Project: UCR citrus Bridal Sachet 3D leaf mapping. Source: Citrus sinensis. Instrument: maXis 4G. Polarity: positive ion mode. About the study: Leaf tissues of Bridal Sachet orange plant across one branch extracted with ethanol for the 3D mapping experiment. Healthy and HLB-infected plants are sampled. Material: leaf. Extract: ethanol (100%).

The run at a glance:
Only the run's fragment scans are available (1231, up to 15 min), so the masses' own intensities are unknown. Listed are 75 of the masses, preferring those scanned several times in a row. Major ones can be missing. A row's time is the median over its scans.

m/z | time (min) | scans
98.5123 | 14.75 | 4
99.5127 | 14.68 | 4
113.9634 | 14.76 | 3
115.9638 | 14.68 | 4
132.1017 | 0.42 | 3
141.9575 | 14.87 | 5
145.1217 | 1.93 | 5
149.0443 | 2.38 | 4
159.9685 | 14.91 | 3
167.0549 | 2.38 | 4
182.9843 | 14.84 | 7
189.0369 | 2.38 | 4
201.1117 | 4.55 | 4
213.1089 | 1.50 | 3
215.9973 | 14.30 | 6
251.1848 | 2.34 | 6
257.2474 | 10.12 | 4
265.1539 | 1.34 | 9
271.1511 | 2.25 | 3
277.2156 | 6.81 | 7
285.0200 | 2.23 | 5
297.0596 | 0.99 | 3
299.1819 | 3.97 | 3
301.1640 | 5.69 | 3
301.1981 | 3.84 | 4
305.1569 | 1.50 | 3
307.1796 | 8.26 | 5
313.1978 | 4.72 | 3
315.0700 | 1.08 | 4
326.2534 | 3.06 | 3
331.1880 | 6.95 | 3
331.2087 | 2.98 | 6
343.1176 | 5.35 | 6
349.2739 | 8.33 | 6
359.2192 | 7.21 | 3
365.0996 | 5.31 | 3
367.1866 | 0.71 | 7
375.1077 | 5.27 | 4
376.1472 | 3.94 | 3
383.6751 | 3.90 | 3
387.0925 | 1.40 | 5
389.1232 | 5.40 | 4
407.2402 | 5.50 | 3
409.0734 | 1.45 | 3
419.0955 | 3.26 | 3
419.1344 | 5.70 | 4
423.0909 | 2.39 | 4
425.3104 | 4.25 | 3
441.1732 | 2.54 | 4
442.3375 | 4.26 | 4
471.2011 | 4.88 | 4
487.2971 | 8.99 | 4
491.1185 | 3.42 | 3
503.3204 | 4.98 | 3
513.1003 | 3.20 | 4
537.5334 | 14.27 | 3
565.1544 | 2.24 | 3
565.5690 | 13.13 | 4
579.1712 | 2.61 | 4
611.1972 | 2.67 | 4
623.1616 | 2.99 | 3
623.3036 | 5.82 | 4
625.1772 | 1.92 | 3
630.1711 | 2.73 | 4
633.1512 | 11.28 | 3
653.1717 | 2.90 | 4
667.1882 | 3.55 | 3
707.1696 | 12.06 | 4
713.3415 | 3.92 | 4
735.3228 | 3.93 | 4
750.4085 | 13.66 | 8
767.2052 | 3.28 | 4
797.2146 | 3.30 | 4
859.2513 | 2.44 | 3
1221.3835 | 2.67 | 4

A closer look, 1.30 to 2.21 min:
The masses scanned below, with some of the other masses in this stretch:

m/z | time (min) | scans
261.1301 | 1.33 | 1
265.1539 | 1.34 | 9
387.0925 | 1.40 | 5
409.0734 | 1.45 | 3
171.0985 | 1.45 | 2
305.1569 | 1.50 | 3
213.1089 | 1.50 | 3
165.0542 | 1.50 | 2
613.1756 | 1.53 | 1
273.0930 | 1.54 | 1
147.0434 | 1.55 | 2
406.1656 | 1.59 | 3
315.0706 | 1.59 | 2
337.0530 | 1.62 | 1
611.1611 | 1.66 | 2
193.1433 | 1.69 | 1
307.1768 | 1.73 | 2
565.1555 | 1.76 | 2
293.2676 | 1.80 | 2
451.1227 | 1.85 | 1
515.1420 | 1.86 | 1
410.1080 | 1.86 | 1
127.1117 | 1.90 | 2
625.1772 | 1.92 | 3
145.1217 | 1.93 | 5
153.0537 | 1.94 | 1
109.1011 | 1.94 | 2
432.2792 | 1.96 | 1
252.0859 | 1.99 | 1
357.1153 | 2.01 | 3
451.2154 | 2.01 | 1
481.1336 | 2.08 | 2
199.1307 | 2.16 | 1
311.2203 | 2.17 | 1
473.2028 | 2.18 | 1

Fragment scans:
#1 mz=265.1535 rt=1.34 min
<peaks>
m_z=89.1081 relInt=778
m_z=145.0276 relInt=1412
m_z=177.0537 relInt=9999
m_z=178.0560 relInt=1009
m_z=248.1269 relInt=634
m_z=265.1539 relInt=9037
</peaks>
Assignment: Ion formula C14H21N2O3+; adduct and structure open. (p = 1.00). Likely class: Cinnamic acids and derivatives.
Peaks: 89.1081 C4H13N2+ loss of C10H8O3; 145.0276 C9H5O2+; 177.0537 C10H9O3+ loss of C4H12N2; 248.1269 C14H18NO3+ loss of NH3; 265.1539 C14H21N2O3+ precursor

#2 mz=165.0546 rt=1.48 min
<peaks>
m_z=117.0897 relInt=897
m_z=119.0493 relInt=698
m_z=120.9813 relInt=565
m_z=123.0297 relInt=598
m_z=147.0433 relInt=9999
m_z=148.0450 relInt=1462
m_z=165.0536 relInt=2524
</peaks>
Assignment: Ion formula C9H9O3+; adduct and structure open. A better scan would help confirm this. (p = 0.98).
Peaks: 119.0493 C8H7O+ loss of CH2O2; 147.0433 C9H7O2+ loss of H2O; 165.0536 C9H9O3+ precursor

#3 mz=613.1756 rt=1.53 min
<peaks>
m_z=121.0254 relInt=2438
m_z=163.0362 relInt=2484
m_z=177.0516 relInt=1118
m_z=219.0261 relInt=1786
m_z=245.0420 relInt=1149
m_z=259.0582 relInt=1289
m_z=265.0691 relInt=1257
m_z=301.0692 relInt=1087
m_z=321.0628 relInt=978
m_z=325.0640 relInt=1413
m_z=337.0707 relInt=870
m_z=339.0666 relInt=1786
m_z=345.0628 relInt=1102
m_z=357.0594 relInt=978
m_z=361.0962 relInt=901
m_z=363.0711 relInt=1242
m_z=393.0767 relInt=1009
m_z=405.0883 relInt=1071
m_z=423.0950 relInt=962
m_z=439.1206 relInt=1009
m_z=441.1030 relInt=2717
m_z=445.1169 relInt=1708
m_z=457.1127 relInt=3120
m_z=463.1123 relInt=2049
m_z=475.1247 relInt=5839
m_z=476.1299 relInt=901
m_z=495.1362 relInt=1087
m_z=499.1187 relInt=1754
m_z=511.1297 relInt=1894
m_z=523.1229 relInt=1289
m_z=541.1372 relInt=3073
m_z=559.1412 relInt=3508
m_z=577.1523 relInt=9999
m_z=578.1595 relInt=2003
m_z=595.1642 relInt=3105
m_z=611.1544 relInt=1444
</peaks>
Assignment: Ion C27H33O16+, likely [M+H]+ of C27H32O16; structure open. (p = 0.95).
Possible structures for C27H32O16 [M+H]+ (probability): O=C(CC(=O)c1c(O)c(C2OC(CO)C(O)C(O)C2O)c(O)c(C2OC(CO)C(O)C(O)C2O)c1O)c1ccc(O)cc1: 15%; O=C1CC(O)(c2ccc(O)cc2)Oc2c1c(O)c(C1OC(CO)C(O)C(O)C1O)c(O)c2C1OC(CO)C(O)C(O)C1O: 10%; something else: 75%
Peaks: 219.0261 C11H7O5+; 245.0420 C13H9O5+; 259.0582 C14H11O5+; 265.0691 C13H13O6+; 301.0692 C16H13O6+; 321.0628 C8H17O13+; 337.0707 C19H13O6+; 339.0666 C15H15O9+; 345.0628 C10H17O13+; 357.0594 C18H13O8+; 361.0962 C11H21O13+; 363.0711 C17H15O9+; 393.0767 C18H17O10+; 405.0883 C12H21O15+; 423.0950 C12H23O16+ loss of C15H10; 439.1206 C20H23O11+ loss of C7H10O5; 441.1030 C19H21O12+ loss of C8H12O4; 445.1169 C15H25O15+ loss of C12H8O; 457.1127 C16H25O15+ loss of C11H8O; 495.1362 C19H27O15+ loss of C8H6O; 499.1187 C25H23O11+; 511.1297 C19H27O16+ loss of C8H6; 541.1372 C27H25O12+; 559.1412 C27H27O13+ loss of 3 H2O; 577.1523 C27H29O14+ loss of 2 H2O; 595.1642 C27H31O15+ loss of H2O

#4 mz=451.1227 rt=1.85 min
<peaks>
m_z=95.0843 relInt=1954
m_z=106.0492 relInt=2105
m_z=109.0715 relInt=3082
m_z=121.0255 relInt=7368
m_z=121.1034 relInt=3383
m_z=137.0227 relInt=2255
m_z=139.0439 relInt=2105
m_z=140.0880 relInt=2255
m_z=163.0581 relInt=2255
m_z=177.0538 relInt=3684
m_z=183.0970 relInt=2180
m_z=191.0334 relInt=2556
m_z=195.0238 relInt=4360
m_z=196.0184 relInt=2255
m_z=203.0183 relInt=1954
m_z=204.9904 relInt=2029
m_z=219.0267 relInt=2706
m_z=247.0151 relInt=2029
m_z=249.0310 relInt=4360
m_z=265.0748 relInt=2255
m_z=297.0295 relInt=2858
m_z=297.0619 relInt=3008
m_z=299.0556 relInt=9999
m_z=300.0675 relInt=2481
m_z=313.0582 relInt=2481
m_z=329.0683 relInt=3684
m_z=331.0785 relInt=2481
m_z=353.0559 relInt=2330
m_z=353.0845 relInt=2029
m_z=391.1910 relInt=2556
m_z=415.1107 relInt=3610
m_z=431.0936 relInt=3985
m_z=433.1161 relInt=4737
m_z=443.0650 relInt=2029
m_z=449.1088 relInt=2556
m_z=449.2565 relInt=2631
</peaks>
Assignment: Tentative composition C21H23O11+. A better scan would help confirm this.

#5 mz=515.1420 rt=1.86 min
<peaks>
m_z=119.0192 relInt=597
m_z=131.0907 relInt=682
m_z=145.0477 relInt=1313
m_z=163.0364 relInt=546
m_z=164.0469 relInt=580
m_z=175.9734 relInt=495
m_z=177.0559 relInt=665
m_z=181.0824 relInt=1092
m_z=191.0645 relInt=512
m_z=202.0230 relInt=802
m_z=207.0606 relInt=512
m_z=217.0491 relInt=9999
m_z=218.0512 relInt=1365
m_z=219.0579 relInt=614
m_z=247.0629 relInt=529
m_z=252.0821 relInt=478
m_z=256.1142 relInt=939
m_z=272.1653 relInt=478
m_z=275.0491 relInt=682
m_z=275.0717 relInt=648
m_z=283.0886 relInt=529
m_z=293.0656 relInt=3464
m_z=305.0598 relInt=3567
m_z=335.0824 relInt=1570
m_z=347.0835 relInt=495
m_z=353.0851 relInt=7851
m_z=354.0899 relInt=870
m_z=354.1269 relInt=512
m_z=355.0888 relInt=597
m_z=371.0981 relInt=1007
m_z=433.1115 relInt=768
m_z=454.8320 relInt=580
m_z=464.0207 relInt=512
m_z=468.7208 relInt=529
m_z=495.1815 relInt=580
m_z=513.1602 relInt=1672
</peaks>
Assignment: Ion formula C22H27O14+; adduct and structure open. A better scan would help confirm this. (p = 0.91).
Peaks: 145.0477 C6H9O4+; 217.0491 C12H9O4+; 247.0629 C6H15O10+; 275.0717 C18H11O3+; 293.0656 C14H13O7+; 335.0824 C9H19O13+ loss of C13H8O; 347.0835 C10H19O13+ loss of C12H8O; 353.0851 C16H17O9+ loss of C6H10O5; 371.0981 C16H19O10+ loss of C6H8O4; 433.1115 C21H21O10+

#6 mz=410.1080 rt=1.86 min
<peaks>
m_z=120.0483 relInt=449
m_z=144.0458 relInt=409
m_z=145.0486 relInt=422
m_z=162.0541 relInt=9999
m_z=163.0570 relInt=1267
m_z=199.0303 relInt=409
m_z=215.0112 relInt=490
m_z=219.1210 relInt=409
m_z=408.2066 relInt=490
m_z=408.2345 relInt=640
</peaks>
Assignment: Ion C18H20NO10+, likely [M+H]+ of C18H19NO10; structure open. A better scan would help confirm this. (p = 0.85).
Peaks: 145.0486 C6H9O4+; 162.0541 C9H8NO2+

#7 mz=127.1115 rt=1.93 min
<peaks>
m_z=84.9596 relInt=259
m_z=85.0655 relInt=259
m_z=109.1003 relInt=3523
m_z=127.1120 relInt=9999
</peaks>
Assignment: Ion C8H15O+, likely [M+H]+ of C8H14O; structure open. (p = 0.75).
Peaks: 85.0655 C5H9O+ loss of C3H6; 109.1003 C8H13+ loss of H2O; 127.1120 C8H15O+ precursor

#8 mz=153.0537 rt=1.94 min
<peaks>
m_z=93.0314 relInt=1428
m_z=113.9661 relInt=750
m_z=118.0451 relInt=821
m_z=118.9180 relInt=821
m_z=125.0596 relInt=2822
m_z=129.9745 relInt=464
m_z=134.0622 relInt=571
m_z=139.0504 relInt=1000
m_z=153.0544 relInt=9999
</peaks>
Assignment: Ion C8H9O3+, likely [M+H]+ of C8H8O3; structure open.

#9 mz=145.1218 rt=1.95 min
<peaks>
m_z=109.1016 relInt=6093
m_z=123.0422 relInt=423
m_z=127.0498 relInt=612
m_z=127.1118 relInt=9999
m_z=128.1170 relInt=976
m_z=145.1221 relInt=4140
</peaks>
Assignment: Ion C8H17O2+, likely [M+H]+ of C8H16O2; structure open. (p = 0.85).
Possible structures for C8H16O2 [M+H]+ (probability): Tetrahydro-2,5-dimethyl-2H-pyranmethanol, CC1CCC(C)(CO)OC1: 13%; something else: 87%
Peaks: 109.1016 C8H13+ loss of 2 H2O; 127.1118 C8H15O+ loss of H2O; 145.1221 C8H17O2+ precursor

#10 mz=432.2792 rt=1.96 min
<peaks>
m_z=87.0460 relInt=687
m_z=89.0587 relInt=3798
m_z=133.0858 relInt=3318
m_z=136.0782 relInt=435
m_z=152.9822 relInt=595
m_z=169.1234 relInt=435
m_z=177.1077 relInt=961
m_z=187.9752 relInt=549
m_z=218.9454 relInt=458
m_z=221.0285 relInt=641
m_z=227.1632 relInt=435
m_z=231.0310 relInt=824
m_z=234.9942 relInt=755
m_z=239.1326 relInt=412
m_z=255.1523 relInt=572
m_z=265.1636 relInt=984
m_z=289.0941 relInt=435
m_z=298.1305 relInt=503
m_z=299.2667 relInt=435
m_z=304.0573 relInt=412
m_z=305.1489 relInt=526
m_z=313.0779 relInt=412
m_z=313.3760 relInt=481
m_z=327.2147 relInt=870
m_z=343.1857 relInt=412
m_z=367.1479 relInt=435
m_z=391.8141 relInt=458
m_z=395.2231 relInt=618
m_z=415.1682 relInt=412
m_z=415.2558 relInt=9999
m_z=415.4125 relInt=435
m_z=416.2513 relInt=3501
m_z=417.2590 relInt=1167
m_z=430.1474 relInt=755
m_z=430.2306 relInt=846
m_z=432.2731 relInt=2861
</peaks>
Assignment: Tentative composition C18H42NO10+. A better scan would help confirm this. (p = 0.85).
Peaks: 89.0587 C4H9O2+; 133.0858 C6H13O3+; 227.1632 C13H23O3+; 415.2558 C18H39O10+ loss of NH3; 416.2513 C17H38NO10+ loss of CH4

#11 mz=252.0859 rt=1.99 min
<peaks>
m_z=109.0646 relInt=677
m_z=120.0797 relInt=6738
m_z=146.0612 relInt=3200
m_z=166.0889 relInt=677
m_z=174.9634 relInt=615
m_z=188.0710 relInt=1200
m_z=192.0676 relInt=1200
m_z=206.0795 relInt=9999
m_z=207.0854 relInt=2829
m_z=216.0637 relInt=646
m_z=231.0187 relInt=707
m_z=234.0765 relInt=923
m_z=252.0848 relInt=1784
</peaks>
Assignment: Likely n-carboxyacetyl-d-phenylalanine, O=C(O)CC(=O)NC(Cc1ccccc1)C(=O)O (C12H13NO5, [M+H]+). (p = 0.73).
Possible structures for C12H13NO5 [M+H]+ (probability): n-carboxyacetyl-d-phenylalanine, O=C(O)CC(=O)NC(Cc1ccccc1)C(=O)O: 73%; something else: 27%
Peaks: 109.0646 C7H9O+ loss of C5H5NO4; 120.0797 C8H10N+ phenylalanine immonium; 188.0710 C11H10NO2+ loss of CH2O2 + H2O; 206.0795 C11H12NO3+ loss of CH2O2; 216.0637 C12H10NO3+ loss of 2 H2O; 234.0765 C12H12NO4+ loss of H2O; 252.0848 C12H14NO5+ precursor

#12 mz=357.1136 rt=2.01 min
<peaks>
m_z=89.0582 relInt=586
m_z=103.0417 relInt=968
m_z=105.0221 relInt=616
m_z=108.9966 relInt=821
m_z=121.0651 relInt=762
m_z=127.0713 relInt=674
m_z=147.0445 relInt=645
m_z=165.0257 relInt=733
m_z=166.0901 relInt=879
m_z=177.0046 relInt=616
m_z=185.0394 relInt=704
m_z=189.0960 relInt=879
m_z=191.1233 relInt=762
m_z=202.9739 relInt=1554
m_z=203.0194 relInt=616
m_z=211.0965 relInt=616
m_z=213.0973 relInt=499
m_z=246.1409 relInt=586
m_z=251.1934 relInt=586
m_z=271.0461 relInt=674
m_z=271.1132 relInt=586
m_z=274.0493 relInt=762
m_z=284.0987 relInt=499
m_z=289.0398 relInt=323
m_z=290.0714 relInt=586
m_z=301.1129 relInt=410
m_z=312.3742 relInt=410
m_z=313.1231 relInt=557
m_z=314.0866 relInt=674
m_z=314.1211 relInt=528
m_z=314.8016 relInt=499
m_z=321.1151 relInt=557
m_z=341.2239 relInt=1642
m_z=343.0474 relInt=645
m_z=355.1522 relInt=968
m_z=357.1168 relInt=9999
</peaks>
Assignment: Tentative composition C14H22NaO9+. Another ion of the same compound would help confirm this.

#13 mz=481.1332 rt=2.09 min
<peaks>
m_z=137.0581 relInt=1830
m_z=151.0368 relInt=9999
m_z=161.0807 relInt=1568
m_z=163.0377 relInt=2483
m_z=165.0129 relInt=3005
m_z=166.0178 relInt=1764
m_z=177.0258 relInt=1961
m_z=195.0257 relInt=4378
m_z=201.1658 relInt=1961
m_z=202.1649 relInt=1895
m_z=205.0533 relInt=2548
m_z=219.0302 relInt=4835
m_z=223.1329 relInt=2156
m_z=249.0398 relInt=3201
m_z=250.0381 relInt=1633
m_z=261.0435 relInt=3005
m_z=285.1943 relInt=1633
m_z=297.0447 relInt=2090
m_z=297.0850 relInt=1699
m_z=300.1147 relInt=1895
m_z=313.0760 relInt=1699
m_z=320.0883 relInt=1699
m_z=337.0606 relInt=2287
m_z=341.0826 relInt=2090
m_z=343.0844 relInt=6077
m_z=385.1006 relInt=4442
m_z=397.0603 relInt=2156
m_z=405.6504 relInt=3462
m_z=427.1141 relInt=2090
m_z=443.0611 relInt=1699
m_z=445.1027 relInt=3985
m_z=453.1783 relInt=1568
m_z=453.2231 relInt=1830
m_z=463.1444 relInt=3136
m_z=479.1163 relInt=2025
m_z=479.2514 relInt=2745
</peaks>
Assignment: Tentative composition C22H25O12+. Another ion of the same compound would help confirm this.

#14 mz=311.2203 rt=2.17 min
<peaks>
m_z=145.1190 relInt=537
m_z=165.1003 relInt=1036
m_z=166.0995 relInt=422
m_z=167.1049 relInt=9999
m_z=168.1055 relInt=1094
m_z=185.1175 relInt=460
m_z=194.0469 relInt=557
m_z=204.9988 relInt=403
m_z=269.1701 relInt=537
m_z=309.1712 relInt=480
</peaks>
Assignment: Tentative composition C16H32NaO4+. A better scan would help confirm this. (p = 0.83).
Peaks: 185.1175 C10H17O3+; 269.1701 C13H26NaO4+ loss of C3H6

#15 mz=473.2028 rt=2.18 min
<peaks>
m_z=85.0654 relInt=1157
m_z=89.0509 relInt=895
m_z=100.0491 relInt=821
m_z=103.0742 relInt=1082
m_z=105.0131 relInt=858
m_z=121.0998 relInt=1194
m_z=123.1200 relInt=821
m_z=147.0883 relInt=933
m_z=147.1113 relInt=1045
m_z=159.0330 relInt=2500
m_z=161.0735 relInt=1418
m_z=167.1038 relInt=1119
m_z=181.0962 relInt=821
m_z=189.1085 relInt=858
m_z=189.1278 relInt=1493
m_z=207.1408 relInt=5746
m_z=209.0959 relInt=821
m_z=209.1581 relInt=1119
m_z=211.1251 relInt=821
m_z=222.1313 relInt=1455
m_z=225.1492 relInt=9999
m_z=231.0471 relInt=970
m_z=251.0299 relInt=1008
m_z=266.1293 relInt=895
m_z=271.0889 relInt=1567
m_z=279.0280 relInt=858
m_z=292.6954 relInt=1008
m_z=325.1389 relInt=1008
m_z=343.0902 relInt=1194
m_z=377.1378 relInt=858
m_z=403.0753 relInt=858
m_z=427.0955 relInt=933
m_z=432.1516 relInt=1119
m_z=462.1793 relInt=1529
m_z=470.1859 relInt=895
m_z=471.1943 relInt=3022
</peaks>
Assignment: Tentative composition C22H33O11+. A better scan would help confirm this. Much of the strong signal is not assigned to this ion.

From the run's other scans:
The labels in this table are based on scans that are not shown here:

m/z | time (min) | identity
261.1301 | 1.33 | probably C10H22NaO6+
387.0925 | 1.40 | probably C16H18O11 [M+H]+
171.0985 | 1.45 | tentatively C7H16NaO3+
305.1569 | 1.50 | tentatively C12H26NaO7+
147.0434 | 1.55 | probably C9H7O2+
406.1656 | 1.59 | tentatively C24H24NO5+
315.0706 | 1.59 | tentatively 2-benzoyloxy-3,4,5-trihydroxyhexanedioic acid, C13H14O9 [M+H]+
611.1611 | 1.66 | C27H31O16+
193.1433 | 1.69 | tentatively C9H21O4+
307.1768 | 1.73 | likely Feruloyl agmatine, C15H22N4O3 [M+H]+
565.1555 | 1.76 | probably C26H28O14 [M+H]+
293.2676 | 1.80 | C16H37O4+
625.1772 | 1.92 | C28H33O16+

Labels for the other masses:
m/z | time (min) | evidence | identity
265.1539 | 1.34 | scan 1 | C14H21N2O3+
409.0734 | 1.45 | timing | probably [M+Na]+ of the molecule that gives 387.0925 (C16H18O11)
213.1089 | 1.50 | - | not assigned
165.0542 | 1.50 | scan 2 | probably C9H9O3+
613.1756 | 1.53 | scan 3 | probably C27H32O16 [M+H]+
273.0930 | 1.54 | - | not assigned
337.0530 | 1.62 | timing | probably [M+Na]+ of the molecule that gives 315.0706 (C13H14O9)
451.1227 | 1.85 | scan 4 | tentatively C21H23O11+
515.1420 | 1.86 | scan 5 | probably C22H27O14+
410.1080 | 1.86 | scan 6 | probably C18H19NO10 [M+H]+
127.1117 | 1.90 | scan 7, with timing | probably [M+H-H2O]+ of the molecule that gives 145.1217 (C8H16O2)
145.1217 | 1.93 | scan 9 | probably C8H16O2 [M+H]+
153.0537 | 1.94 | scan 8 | probably C8H8O3 [M+H]+
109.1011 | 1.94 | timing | probably [M+H-2H2O]+ of the molecule that gives 145.1217 (C8H16O2)
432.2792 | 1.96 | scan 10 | tentatively C18H42NO10+
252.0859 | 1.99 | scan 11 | likely n-carboxyacetyl-d-phenylalanine, C12H13NO5 [M+H]+
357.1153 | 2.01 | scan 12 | tentatively C14H22NaO9+
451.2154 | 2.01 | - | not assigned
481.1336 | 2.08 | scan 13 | tentatively C22H25O12+
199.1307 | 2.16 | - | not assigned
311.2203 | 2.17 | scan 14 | tentatively C16H32NaO4+
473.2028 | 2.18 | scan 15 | tentatively C22H33O11+ (the spectrum may be mixed)

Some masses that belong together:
- At 1.40 min, 2 masses probably come from one molecule, C16H18O11: 387.0925 [M+H]+ and 409.0734 [M+Na]+.
- At 1.59 min, 2 masses probably come from one molecule, tentatively 2-benzoyloxy-3,4,5-trihydroxyhexanedioic acid (C13H14O9): 315.0706 [M+H]+ and 337.0530 [M+Na]+.
- At 1.93 min, 3 masses probably come from one molecule, C8H16O2: 145.1217 [M+H]+, 127.1117 [M+H-H2O]+ and 109.1011 [M+H-2H2O]+.